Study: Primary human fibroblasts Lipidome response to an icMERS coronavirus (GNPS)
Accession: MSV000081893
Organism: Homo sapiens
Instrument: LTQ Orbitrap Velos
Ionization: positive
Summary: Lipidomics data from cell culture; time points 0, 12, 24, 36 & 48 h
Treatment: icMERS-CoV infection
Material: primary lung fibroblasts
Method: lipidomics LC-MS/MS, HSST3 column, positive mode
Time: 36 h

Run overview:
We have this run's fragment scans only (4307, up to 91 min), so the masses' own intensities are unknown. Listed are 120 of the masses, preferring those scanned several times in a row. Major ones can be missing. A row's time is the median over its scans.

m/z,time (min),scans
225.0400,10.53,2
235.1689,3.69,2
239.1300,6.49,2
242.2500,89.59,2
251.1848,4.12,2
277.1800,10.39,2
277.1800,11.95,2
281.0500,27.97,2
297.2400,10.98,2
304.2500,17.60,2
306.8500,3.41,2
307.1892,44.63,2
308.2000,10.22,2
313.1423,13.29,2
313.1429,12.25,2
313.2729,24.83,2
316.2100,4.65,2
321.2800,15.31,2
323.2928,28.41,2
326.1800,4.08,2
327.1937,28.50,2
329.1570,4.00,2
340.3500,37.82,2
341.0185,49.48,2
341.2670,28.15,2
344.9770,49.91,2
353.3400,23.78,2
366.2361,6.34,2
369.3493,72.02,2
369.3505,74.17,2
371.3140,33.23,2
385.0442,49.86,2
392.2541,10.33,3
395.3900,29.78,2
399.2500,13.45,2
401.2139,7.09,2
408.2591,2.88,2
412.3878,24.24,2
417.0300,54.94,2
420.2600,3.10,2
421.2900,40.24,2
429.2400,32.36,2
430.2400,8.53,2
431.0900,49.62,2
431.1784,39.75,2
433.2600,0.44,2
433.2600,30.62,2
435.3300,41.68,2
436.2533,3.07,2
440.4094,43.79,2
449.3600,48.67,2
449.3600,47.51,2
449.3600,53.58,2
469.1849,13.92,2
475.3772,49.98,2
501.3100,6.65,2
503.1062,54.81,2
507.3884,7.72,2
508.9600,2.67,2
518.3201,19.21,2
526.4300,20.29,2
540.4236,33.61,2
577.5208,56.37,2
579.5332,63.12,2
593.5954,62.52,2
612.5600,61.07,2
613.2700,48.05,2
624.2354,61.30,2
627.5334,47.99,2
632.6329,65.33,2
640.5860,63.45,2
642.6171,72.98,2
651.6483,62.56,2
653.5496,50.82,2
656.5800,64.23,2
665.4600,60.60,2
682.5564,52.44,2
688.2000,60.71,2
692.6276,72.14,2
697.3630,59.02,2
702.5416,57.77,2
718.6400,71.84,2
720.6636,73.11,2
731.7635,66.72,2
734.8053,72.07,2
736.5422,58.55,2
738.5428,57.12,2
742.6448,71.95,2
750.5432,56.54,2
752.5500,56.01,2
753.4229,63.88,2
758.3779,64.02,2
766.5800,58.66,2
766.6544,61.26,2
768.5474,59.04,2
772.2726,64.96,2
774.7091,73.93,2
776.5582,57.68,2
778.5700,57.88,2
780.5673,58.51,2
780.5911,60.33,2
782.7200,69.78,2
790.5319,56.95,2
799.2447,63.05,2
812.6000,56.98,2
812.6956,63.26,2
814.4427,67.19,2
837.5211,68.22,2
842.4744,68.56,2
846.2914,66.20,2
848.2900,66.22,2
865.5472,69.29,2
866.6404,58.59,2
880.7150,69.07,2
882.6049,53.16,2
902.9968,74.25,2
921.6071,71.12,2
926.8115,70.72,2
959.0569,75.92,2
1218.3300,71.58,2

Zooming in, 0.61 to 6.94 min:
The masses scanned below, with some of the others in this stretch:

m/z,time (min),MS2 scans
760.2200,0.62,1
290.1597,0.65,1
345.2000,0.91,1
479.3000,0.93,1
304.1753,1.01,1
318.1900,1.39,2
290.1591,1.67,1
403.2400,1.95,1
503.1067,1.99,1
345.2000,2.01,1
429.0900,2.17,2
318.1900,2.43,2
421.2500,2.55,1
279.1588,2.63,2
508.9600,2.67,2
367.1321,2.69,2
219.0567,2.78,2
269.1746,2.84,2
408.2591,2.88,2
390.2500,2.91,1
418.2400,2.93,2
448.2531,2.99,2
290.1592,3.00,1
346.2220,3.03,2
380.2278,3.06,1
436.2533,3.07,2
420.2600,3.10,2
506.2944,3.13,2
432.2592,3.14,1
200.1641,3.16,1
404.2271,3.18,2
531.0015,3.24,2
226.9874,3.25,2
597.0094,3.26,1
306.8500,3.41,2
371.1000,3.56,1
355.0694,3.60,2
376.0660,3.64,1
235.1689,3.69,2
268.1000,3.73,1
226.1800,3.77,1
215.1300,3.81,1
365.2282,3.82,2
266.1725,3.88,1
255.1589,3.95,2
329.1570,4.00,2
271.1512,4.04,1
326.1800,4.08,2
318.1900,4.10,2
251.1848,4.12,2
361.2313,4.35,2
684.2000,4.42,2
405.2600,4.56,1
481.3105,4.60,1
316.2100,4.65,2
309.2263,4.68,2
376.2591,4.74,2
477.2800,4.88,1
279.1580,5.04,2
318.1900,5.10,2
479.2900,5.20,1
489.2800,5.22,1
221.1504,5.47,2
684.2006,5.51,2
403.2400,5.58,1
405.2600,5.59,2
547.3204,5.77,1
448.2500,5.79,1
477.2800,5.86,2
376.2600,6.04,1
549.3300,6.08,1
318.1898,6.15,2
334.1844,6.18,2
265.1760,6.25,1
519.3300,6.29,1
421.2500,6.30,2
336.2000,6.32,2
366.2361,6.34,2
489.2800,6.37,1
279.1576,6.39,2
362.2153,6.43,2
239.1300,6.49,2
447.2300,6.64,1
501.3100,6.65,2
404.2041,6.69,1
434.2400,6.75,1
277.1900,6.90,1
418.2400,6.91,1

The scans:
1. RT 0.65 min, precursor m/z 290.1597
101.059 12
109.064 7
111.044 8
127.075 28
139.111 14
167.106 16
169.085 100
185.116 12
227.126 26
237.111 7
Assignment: C13H24NO6+; most likely C13H20O6 as [M+NH4]+. No structure assigned. Estimated probability 0.92.
Structure candidates for C13H20O6 [M+NH4]+, most likely first: 0.05 6,8-dioxotridecanedioic acid, O=C(O)CCCCC(=O)CC(=O)CCCCC(=O)O | 0.03 CCC1CC(=O)OC(C)CC(=O)OC(C)CC(=O)O1 | 0.03 CC(C)(CC(=O)CC(=O)CC(C)(C)C(=O)O)C(=O)O (in silico) | 0.89 something else
Peaks: 237.111: C13H17O4+ loss of 2 H2O + NH3 | 227.126: C12H19O4+ loss of CH5NO2 | 185.116: C10H17O3+ loss of C3H7NO3 | 169.085: C9H13O3+ loss of C4H11NO3 | 167.106: C10H15O2+ loss of C3H9NO4 | 139.111: C9H15O+ loss of C4H9NO5 | 127.075: C7H11O2+ loss of C6H13NO4 | 111.044: C6H7O2+ loss of C7H17NO4 | 109.064: C7H9O+ loss of C6H15NO5 | 101.059: C5H9O2+ loss of C8H15NO4

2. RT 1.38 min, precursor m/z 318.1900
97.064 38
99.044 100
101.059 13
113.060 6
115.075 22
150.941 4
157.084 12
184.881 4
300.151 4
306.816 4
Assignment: C15H28NO6+; most likely C15H24O6 as [M+NH4]+. No structure assigned. Estimated probability 0.90.
Peaks: 157.084: C8H13O3+ loss of C7H15NO3 | 115.075: C6H11O2+ | 113.060: C6H9O2+ | 101.059: C5H9O2+ | 99.044: C5H7O2+ | 97.064: C6H9O+

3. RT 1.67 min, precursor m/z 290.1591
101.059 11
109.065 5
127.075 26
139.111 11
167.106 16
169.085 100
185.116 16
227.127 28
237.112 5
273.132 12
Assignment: Composition C13H24NO6+; not identified further. Estimated probability 0.99.
Peaks: 273.132: C13H21O6+ loss of NH3 | 237.112: C13H17O4+ loss of 2 H2O + NH3 | 227.127: C12H19O4+ loss of CH5NO2 | 185.116: C10H17O3+ loss of C3H7NO3 | 169.085: C9H13O3+ loss of C4H11NO3 | 167.106: C10H15O2+ loss of C3H9NO4 | 139.111: C9H15O+ loss of C4H9NO5 | 127.075: C7H11O2+ loss of C6H13NO4 | 109.065: C7H9O+ loss of C6H15NO5 | 101.059: C5H9O2+ loss of C8H15NO4

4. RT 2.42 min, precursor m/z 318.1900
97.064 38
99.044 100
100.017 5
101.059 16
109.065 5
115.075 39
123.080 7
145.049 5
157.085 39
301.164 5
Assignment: C15H28NO6+; most likely C15H24O6 as [M+NH4]+. No structure assigned. Estimated probability 0.91.
Peaks: 301.164: C15H25O6+ loss of NH3 | 157.085: C8H13O3+ loss of C7H15NO3 | 145.049: C6H9O4+ loss of C9H19NO2 | 123.080: C8H11O+ loss of C7H17NO5 | 115.075: C6H11O2+ | 109.065: C7H9O+ | 101.059: C5H9O2+ | 99.044: C5H7O2+ | 97.064: C6H9O+

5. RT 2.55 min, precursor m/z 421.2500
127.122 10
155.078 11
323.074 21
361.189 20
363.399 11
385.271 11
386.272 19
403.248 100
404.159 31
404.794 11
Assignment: Losses from the precursor: HCl to 385.271. Low-mass fragments fit 127.122 C7H15N2+. No confident formula. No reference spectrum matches.

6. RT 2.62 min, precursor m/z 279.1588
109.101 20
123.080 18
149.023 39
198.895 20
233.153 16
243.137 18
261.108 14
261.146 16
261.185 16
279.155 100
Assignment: Composition C16H23O4+; not identified further. Estimated probability 0.99.
Peaks: 279.155: precursor | 261.146: C16H21O3+ loss of H2O | 243.137: C16H19O2+ loss of 2 H2O | 233.153: C15H21O2+ loss of CH2O2 | 149.023: C8H5O3+ loss of C8H18O | 123.080: C8H11O+ loss of C8H12O3 | 109.101: C8H13+ loss of C8H10O4

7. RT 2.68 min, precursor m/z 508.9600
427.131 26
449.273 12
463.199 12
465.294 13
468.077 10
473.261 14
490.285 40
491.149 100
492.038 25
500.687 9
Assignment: Reads as inorganic or metal-containing ion. This scan alone may not settle the call. Estimated probability 0.78.

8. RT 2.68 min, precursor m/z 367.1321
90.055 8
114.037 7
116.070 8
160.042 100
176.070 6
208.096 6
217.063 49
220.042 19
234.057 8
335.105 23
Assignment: C17H23N2O5S+; most likely C17H22N2O5S as [M+H]+. No structure assigned. Estimated probability 0.98. Class: Carboxylic acids and derivatives.
Structure candidates for C17H22N2O5S [M+H]+, most likely first: 0.62 COC(=O)C(NC(=O)Cc1ccccc1)C1NC(C(=O)O)C(C)(C)S1 | 0.38 something else
Peaks: 335.105: C16H19N2O4S+ loss of CH4O | 234.057: C12H12NO2S+ loss of C5H11NO3 | 220.042: C11H10NO2S+ loss of C6H13NO3 | 208.096: C11H14NO3+ loss of C6H9NO2S | 176.070: C10H10NO2+ loss of C7H13NO3S | 160.042: C6H10NO2S+ | 116.070: C5H10NO2+ | 114.037: C5H8NS+ | 90.055: C3H8NO2+

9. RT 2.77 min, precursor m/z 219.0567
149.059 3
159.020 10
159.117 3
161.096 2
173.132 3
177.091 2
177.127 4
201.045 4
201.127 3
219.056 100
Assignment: Ion formula probably C12H12O2P+. The call may need more than this one scan.

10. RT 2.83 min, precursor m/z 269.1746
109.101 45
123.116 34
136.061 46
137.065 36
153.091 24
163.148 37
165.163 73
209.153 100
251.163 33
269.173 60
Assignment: Composition C15H25O4+; not identified further. Estimated probability 0.99.
Peaks: 269.173: precursor | 251.163: C15H23O3+ loss of H2O | 209.153: C13H21O2+ loss of C2H4O2 | 165.163: C12H21+ loss of C3H4O4 | 163.148: C12H19+ loss of C3H6O4 | 153.091: C9H13O2+ loss of C6H12O2 | 123.116: C9H15+ loss of C6H10O4 | 109.101: C8H13+ loss of C7H12O4

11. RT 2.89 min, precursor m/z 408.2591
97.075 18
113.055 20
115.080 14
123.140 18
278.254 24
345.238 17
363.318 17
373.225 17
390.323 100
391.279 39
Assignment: Ion formula probably C19H38NO8+. This scan alone may not settle the call. Much of the strong signal is not assigned to this ion.

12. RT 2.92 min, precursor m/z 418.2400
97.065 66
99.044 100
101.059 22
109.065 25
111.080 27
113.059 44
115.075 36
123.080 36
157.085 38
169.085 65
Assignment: Ion formula probably C20H36NO8+. Estimated probability 0.80.
Peaks: 169.085: C9H13O3+ | 157.085: C8H13O3+ | 123.080: C8H11O+ | 115.075: C6H11O2+ | 113.059: C6H9O2+ | 111.080: C7H11O+ | 109.065: C7H9O+ | 101.059: C5H9O2+ | 99.044: C5H7O2+ | 97.065: C6H9O+

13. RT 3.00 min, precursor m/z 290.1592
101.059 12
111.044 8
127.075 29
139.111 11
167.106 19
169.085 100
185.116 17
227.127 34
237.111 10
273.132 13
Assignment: C13H24NO6+; most likely C13H20O6 as [M+NH4]+. No structure assigned. Estimated probability 0.92.
Structure candidates for C13H20O6 [M+NH4]+, most likely first: 0.05 6,8-dioxotridecanedioic acid, O=C(O)CCCCC(=O)CC(=O)CCCCC(=O)O | 0.03 CCC1CC(=O)OC(C)CC(=O)OC(C)CC(=O)O1 | 0.03 CC(C)(CC(=O)CC(=O)CC(C)(C)C(=O)O)C(=O)O (in silico) | 0.89 something else
Peaks: 273.132: C13H21O6+ loss of NH3 | 237.111: C13H17O4+ loss of 2 H2O + NH3 | 227.127: C12H19O4+ loss of CH5NO2 | 185.116: C10H17O3+ loss of C3H7NO3 | 169.085: C9H13O3+ loss of C4H11NO3 | 167.106: C10H15O2+ loss of C3H9NO4 | 139.111: C9H15O+ loss of C4H9NO5 | 127.075: C7H11O2+ loss of C6H13NO4 | 111.044: C6H7O2+ loss of C7H17NO4 | 101.059: C5H9O2+ loss of C8H15NO4

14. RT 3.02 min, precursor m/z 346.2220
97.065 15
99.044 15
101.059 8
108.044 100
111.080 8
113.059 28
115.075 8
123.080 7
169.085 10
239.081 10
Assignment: Ion formula probably C17H32NO6+. The call may need more than this one scan. Estimated probability 0.69.
Peaks: 169.085: C9H13O3+ loss of C8H19NO3 | 123.080: C8H11O+ | 115.075: C6H11O2+ | 113.059: C6H9O2+ | 111.080: C7H11O+ | 101.059: C5H9O2+ | 99.044: C5H7O2+ | 97.065: C6H9O+

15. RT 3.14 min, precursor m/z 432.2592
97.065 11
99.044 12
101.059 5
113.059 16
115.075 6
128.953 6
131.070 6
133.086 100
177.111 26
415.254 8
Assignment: Ranked ion formulas (unconfirmed): C21H38NO8+ 0.30. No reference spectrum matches.

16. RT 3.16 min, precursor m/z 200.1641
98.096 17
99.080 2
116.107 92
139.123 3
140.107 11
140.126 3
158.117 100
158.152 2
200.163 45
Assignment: C11H22NO2+; most likely C11H21NO2 as [M+H]+. No structure assigned. Estimated probability 0.73.
Peaks: 200.163: precursor | 158.117: C8H16NO2+ loss of C3H6 | 140.107: C8H14NO+ loss of C3H8O | 116.107: C6H14NO+ loss of C5H8O | 98.096: C6H12N+ loss of C5H10O2

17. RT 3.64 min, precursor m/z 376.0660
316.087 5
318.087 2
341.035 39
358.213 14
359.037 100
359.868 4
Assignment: Ranked ion formulas (unconfirmed): C15H14ClF3N3O3+ 0.18. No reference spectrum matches.

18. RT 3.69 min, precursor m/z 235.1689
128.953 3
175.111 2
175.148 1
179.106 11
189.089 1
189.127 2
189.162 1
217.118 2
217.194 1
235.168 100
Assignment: C15H23O2+; most likely C15H22O2 as [M+H]+. No structure assigned. Estimated probability 0.82.
Peaks: 235.168: precursor | 189.162: C14H21+ loss of CH2O2 | 189.127: C13H17O+ loss of C2H6O | 179.106: C11H15O2+ loss of C4H8 | 175.148: C13H19+ loss of C2H4O2 | 175.111: C12H15O+ loss of C3H8O

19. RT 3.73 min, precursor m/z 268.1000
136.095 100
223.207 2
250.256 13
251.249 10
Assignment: Low-mass fragments fit 136.095 C5H14NO3+. Ranked ion formulas (unconfirmed): C13H18NO3S+ 0.18. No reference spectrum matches.

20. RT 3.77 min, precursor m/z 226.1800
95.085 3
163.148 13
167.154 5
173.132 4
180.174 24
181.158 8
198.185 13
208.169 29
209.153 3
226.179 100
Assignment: Composition C13H24NO2+; not identified further. Estimated probability 1.00.
Peaks: 226.179: precursor | 209.153: C13H21O2+ loss of NH3 | 208.169: C13H22NO+ loss of H2O | 198.185: C12H24NO+ loss of CO | 181.158: C12H21O+ loss of CH3NO | 180.174: C12H22N+ loss of CH2O2 | 173.132: C13H17+ loss of 2 H2O + NH3 | 163.148: C12H19+ loss of CH5NO2 | 95.085: C7H11+ loss of C6H13NO2

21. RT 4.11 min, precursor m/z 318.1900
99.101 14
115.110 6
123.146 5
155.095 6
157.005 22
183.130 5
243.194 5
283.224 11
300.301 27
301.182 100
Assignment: Ion formula probably C15H28NO6+. This scan alone may not settle the call. Much of the strong signal is not assigned to this ion.

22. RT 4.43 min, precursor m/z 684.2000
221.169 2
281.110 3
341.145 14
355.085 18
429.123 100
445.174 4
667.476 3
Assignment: Reads as siloxane background ion. This scan alone may not settle the call. Estimated probability 0.93.

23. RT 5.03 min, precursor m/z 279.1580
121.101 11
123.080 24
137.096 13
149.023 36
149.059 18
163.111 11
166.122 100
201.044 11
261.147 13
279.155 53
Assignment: C16H23O4+; most likely C16H22O4 as [M+H]+. No structure assigned. Estimated probability 0.86.
Structure candidates for C16H22O4 [M+H]+, most likely first: 0.15 Octyl hydrogen phthalate, CCCCCCCCOC(=O)c1ccccc1C(=O)O | 0.85 something else
Peaks: 279.155: precursor | 261.147: C16H21O3+ loss of H2O | 163.111: C11H15O+ loss of C5H8O3 | 149.059: C9H9O2+ loss of C7H14O2 | 149.023: C8H5O3+ loss of C8H18O | 137.096: C9H13O+ loss of C7H10O3 | 123.080: C8H11O+ loss of C8H12O3 | 121.101: C9H13+ loss of C7H10O4

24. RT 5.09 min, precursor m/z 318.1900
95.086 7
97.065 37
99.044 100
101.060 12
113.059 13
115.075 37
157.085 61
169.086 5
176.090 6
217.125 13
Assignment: C15H28NO6+; most likely C15H24O6 as [M+NH4]+. No structure assigned. Estimated probability 0.92.
Peaks: 176.090: C7H14NO4+ loss of C8H14O2 | 169.086: C9H13O3+ loss of C6H15NO3 | 157.085: C8H13O3+ loss of C7H15NO3 | 115.075: C6H11O2+ | 113.059: C6H9O2+ | 101.060: C5H9O2+ | 99.044: C5H7O2+ | 97.065: C6H9O+ | 95.086: C7H11+

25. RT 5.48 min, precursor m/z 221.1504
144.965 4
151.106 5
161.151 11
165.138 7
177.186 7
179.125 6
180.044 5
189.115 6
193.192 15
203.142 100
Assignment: Composition C12H22NaO2+; not identified further. Another ion of the same compound would help confirm this. Estimated probability 0.92.
Peaks: 203.142: C12H20NaO+ loss of H2O

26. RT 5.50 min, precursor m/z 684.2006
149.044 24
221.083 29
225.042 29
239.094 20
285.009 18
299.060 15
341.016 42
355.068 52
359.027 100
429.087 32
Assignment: Reads as siloxane background ion. Estimated probability 0.95.

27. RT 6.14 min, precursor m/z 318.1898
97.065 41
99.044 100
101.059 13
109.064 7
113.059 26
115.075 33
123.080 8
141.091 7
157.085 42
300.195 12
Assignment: Ranked ion formulas (unconfirmed): C15H28NO6+ 0.58. Assuming C15H28NO6+: fragments: 157.085 C8H13O3+, 141.091 C8H13O2+, 123.080 C8H11O+, 115.075 C6H11O2+, 113.059 C6H9O2+, 109.064 C7H9O+, 101.059 C5H9O2+, 99.044 C5H7O2+, 97.065 C6H9O+. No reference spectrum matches.

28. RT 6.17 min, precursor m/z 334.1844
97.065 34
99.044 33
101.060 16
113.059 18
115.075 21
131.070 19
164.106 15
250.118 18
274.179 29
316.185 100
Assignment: No confident formula. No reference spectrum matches.

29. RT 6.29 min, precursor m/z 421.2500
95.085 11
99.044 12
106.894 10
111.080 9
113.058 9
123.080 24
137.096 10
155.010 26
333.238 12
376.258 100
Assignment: Low-mass fragments fit 95.085 C7H11+. No confident formula. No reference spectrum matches.

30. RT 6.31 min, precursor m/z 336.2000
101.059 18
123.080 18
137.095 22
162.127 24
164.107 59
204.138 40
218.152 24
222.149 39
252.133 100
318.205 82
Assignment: Ion formula probably C15H30NO7+. The call may need more than this one scan. Estimated probability 0.66.
Peaks: 222.149: C13H20NO2+ | 218.152: C14H20NO+ | 204.138: C13H18NO+ | 164.107: C10H14NO+ | 162.127: C11H16N+ | 137.095: C9H13O+ | 123.080: C8H11O+ | 101.059: C5H9O2+

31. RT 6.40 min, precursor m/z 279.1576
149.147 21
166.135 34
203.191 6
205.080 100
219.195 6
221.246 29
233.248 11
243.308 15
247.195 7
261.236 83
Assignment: Composition C16H23O4+; not identified further. This scan alone may not settle the call. Much of the strong signal is not assigned to this ion.

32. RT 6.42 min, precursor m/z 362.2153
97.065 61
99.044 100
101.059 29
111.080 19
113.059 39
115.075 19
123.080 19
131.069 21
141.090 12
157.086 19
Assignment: C17H32NO7+; most likely C17H28O7 as [M+NH4]+. No structure assigned. Estimated probability 0.78.
Peaks: 157.086: C8H13O3+ | 141.090: C8H13O2+ | 131.069: C6H11O3+ | 123.080: C8H11O+ | 115.075: C6H11O2+ | 113.059: C6H9O2+ | 111.080: C7H11O+ | 101.059: C5H9O2+ | 99.044: C5H7O2+ | 97.065: C6H9O+

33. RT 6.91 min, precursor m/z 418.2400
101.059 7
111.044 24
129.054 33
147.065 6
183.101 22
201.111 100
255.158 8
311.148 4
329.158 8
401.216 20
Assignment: Composition C20H36NO8+; not identified further. Estimated probability 1.00.
Peaks: 401.216: C20H33O8+ loss of NH3 | 329.158: C16H25O7+ loss of C4H11NO | 255.158: C14H23O4+ loss of C6H13NO4 | 201.111: C10H17O4+ | 183.101: C10H15O3+ | 147.065: C6H11O4+ | 129.054: C6H9O3+ | 111.044: C6H7O2+ | 101.059: C5H9O2+

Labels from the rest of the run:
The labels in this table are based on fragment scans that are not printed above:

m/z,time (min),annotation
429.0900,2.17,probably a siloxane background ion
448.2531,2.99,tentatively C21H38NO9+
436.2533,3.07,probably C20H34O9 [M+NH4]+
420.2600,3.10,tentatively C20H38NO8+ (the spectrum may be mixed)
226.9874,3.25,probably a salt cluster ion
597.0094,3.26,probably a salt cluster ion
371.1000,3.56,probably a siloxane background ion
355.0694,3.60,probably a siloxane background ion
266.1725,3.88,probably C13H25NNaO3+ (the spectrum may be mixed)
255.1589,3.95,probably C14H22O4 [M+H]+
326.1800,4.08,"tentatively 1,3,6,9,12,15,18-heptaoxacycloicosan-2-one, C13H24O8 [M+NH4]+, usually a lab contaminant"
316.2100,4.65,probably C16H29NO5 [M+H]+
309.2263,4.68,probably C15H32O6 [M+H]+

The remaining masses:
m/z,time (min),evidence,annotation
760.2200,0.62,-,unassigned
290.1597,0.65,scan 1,probably C13H20O6 [M+NH4]+
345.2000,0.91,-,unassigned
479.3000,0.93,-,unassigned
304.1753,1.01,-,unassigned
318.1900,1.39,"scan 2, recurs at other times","probably C15H24O6 [M+NH4]+ (perhaps background, or a peak's tail)"
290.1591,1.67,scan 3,C13H24NO6+
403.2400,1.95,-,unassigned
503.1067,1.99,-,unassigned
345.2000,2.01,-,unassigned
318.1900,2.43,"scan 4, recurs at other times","probably C15H24O6 [M+NH4]+ (perhaps background, or a peak's tail)"
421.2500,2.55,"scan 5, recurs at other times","unassigned (perhaps background, or a peak's tail)"
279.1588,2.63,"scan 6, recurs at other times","C16H23O4+ (perhaps background, or a peak's tail)"
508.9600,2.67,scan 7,probably an inorganic or metal-containing ion
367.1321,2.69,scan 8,probably C17H22N2O5S [M+H]+
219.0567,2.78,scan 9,tentatively C12H12O2P+
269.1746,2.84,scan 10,C15H25O4+
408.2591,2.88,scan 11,tentatively C19H38NO8+ (the spectrum may be mixed)
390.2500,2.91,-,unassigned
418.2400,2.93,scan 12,tentatively C20H36NO8+
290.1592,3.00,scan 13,probably C13H20O6 [M+NH4]+
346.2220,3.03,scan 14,tentatively C17H32NO6+
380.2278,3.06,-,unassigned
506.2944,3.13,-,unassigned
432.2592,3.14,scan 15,unassigned
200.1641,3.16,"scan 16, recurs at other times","probably C11H21NO2 [M+H]+ (perhaps background, or a peak's tail)"
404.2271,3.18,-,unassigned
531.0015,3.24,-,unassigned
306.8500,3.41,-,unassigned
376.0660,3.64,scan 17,unassigned
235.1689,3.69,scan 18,probably C15H22O2 [M+H]+
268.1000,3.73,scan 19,unassigned
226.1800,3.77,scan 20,C13H24NO2+
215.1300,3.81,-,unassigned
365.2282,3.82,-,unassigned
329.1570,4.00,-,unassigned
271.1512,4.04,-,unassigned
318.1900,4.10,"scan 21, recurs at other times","tentatively C15H28NO6+ (the spectrum may be mixed) (perhaps background, or a peak's tail)"
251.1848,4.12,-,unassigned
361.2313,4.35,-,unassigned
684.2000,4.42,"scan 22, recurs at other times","probably a siloxane background ion (perhaps background, or a peak's tail)"
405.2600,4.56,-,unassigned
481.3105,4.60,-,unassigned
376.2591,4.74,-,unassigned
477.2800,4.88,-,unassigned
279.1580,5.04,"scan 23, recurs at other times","probably C16H22O4 [M+H]+ (perhaps background, or a peak's tail)"
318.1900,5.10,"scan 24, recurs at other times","probably C15H24O6 [M+NH4]+ (perhaps background, or a peak's tail)"
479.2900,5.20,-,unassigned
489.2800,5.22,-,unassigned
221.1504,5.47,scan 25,probably C12H22NaO2+
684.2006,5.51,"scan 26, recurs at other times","probably a siloxane background ion (perhaps background, or a peak's tail)"
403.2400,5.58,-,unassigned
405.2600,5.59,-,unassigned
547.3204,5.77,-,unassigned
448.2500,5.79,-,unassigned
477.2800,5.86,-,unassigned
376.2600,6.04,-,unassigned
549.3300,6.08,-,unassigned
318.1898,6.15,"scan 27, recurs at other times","unassigned (perhaps background, or a peak's tail)"
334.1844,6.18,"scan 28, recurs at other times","unassigned (perhaps background, or a peak's tail)"
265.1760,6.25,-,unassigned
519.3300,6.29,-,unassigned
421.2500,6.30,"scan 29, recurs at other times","unassigned (perhaps background, or a peak's tail)"
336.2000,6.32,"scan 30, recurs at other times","tentatively C15H30NO7+ (perhaps background, or a peak's tail)"
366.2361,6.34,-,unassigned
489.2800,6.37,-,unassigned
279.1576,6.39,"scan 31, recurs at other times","probably C16H23O4+ (the spectrum may be mixed) (perhaps background, or a peak's tail)"
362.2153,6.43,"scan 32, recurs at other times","probably C17H28O7 [M+NH4]+ (perhaps background, or a peak's tail)"
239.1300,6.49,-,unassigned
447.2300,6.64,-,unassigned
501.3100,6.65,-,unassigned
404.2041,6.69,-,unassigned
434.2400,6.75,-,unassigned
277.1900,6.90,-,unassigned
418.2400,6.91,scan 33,C20H36NO8+